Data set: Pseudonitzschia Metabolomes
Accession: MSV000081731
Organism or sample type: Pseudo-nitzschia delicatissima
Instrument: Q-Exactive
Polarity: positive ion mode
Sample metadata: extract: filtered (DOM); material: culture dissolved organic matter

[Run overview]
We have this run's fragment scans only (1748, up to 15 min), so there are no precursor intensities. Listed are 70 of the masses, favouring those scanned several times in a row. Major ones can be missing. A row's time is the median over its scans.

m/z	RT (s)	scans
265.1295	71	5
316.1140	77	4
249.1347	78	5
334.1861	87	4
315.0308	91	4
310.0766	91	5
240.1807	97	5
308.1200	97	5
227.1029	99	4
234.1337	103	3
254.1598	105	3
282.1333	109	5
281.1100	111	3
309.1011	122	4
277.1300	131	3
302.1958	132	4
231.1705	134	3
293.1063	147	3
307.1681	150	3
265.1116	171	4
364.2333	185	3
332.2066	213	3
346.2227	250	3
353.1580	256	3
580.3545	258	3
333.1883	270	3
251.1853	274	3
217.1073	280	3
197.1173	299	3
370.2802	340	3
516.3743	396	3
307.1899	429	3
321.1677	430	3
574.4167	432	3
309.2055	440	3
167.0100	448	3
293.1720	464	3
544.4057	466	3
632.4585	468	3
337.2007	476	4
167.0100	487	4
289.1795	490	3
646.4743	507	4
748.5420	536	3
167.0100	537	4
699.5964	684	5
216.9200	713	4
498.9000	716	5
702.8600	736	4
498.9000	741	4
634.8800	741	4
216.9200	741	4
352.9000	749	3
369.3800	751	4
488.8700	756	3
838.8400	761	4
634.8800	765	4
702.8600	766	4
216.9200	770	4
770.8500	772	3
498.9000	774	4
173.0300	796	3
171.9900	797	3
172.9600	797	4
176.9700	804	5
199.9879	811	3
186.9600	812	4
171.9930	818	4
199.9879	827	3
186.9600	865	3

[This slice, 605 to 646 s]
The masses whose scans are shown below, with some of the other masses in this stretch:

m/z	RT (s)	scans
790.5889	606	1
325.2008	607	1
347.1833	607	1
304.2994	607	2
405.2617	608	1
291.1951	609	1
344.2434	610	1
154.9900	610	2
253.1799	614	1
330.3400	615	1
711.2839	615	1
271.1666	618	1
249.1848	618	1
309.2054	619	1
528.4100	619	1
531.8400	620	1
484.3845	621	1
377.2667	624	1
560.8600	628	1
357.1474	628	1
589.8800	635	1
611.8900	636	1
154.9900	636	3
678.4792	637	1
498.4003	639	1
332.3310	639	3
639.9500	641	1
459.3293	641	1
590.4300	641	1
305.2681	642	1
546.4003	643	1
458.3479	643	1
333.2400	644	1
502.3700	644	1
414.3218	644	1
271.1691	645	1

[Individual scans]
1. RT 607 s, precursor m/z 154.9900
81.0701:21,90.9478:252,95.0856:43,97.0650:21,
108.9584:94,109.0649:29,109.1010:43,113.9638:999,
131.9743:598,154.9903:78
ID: Probably not a sample metabolite as such: iron adduct ion, FeC4H7N2O+. Estimated probability 0.92.

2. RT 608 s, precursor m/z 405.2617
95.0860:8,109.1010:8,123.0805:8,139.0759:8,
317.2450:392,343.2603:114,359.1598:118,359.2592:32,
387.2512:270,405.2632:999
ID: C22H38NaO5+; most likely C22H38O5 as [M+Na]+. No structure assigned. Estimated probability 0.94.

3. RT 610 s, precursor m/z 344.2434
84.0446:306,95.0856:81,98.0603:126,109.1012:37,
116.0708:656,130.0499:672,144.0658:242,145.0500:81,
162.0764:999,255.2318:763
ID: C18H34NO5+; most likely C18H33NO5 as [M+H]+. No structure assigned. Estimated probability 0.97.

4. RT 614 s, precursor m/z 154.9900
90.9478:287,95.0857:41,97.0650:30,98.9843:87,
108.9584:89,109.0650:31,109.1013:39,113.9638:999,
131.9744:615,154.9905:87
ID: Probably not a sample metabolite as such: iron adduct ion, FeC4H7N2O+. Estimated probability 0.92.

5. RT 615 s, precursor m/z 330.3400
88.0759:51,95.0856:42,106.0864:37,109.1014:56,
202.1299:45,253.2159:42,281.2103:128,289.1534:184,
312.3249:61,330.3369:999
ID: Small ions: 109.1014 C8H13+, 106.0864 C4H12NO2+, 95.0856 C7H11+, 88.0759 C4H10NO+.

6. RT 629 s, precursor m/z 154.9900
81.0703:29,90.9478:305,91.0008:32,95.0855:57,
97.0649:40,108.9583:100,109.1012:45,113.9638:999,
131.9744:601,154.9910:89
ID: Probably not a sample metabolite as such: iron adduct ion, FeC4H7N2O+. Estimated probability 0.92.

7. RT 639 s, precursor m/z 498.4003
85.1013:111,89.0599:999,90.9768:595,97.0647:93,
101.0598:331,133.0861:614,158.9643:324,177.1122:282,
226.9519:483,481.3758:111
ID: [M+NH4]+ of C25H52O8; a weak lead is CCCCCCCCCCCOCCOCCOCCOCCOCCOCCOCCO or something close to it. Estimated probability 0.65.

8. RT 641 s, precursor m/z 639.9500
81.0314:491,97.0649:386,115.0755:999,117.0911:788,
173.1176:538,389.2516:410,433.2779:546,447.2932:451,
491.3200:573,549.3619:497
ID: Small ions: 173.1176 C9H17O3+, 117.0911 C6H13O2+, 115.0755 C6H11O2+, 97.0649 C6H9O+.

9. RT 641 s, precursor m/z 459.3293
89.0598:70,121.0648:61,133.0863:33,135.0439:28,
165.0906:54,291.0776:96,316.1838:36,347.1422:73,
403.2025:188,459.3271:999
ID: Composition C23H48NaO7+; not identified further. This ion alone may not settle the call.

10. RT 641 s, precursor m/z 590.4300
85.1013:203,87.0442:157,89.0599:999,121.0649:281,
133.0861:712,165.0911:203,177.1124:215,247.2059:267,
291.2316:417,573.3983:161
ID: [M+NH4]+ of C31H56O9; a weak lead is CCCCCCCCCc1ccc(OCCOCCOCCOCCOCCOCCOCCOCCO)cc1 or something close to it. Estimated probability 0.52.
Possible structures for C31H56O9 [M+NH4]+ (probability): CCCCCCCCCc1ccc(OCCOCCOCCOCCOCCOCCOCCOCCO)cc1, p=0.30 | CCCCCCC(C)(C)c1ccc(OCCOCCOCCOCCOCCOCCOCCOCCO)cc1, p=0.20 | not listed, p=0.50

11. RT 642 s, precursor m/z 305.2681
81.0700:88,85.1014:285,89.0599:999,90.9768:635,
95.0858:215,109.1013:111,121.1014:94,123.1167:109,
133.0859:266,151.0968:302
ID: [M+H]+ of C17H36O4; a weak lead is 2-[2-(2-undecoxyethoxy)ethoxy]ethanol, CCCCCCCCCCCOCCOCCOCCO or something close to it. Estimated probability 0.57. Class: Organooxygen compounds.

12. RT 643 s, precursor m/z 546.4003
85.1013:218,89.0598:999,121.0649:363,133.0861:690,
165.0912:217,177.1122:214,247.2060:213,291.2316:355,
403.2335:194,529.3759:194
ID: [M+NH4]+ of C29H52O8; a weak lead is CCCCCCCCCc1ccc(OCCOCCOCCOCCOCCOCCOCCO)cc1 or something close to it. Estimated probability 0.52.
Possible structures for C29H52O8 [M+NH4]+ (probability): CCCCCCCCCc1ccc(OCCOCCOCCOCCOCCOCCOCCO)cc1, p=0.22 | CCCCCCC(C)(C)c1ccc(OCCOCCOCCOCCOCCOCCOCCO)cc1, p=0.18 | not listed, p=0.60

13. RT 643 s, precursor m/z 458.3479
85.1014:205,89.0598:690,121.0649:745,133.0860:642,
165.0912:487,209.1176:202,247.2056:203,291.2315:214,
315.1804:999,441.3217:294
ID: C25H48NO6+; most likely C25H44O6 as [M+NH4]+. No structure assigned. Estimated probability 1.00.
Possible structures for C25H44O6 [M+NH4]+ (probability): CCCCCCC(C)(C)c1ccc(OCCOCCOCCOCCOCCO)cc1, p=0.28 | CCCCCCCCCc1ccc(OCCOCCOCCOCCOCCO)cc1, p=0.14 | not listed, p=0.58

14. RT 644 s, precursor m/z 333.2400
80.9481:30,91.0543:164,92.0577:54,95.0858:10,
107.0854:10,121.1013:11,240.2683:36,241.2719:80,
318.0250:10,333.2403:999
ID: Tentatively the lipid FA 19:2;O (C19H34O3, [M+Na]+).

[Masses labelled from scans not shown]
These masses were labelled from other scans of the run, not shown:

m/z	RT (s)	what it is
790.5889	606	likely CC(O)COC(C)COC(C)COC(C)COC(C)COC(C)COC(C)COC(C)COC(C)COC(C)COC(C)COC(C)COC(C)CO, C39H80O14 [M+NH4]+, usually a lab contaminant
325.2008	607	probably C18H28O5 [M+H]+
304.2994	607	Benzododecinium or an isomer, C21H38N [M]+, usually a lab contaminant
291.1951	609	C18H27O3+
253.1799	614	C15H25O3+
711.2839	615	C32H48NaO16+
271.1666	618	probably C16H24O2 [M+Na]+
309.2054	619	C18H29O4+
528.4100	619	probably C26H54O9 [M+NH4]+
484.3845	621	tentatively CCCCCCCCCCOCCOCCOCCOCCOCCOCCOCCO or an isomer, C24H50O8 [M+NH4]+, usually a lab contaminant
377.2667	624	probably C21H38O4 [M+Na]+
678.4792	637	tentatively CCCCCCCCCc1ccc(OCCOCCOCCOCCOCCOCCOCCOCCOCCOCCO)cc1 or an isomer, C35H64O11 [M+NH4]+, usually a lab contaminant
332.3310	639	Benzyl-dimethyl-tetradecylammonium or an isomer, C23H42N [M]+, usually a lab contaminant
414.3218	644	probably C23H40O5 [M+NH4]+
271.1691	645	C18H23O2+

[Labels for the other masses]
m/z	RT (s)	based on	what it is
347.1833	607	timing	probably [M+Na]+ of the molecule that gives 325.2008 (C18H28O5)
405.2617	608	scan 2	probably C22H38O5 [M+Na]+
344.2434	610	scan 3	probably C18H33NO5 [M+H]+
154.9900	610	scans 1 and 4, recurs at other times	probably an iron adduct ion (perhaps background, or a peak's tail)
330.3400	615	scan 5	unknown
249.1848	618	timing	probably [M+H]+ of the molecule that gives 271.1666 (C16H24O2)
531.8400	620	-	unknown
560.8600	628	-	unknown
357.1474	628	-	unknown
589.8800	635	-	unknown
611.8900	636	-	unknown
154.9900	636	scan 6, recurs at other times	probably an iron adduct ion (perhaps background, or a peak's tail)
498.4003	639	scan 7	tentatively CCCCCCCCCCCOCCOCCOCCOCCOCCOCCOCCO or an isomer, C25H52O8 [M+NH4]+, usually a lab contaminant
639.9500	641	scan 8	unknown
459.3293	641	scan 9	probably C23H48NaO7+
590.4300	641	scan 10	tentatively CCCCCCCCCc1ccc(OCCOCCOCCOCCOCCOCCOCCOCCO)cc1 or an isomer, C31H56O9 [M+NH4]+, usually a lab contaminant
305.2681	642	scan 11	tentatively 2-[2-(2-undecoxyethoxy)ethoxy]ethanol or an isomer, C17H36O4 [M+H]+, usually a lab contaminant
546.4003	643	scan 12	tentatively CCCCCCCCCc1ccc(OCCOCCOCCOCCOCCOCCOCCO)cc1 or an isomer, C29H52O8 [M+NH4]+, usually a lab contaminant
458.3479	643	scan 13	probably C25H44O6 [M+NH4]+
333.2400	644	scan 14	tentatively FA 19:2;O, C19H34O3 [M+Na]+
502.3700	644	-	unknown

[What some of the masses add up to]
- At 607 s, 2 masses probably come from one molecule, C18H28O5: 325.2008 [M+H]+ and 347.1833 [M+Na]+.
- At 618 s, 2 masses probably come from one molecule, C16H24O2: 271.1666 [M+Na]+ and 249.1848 [M+H]+.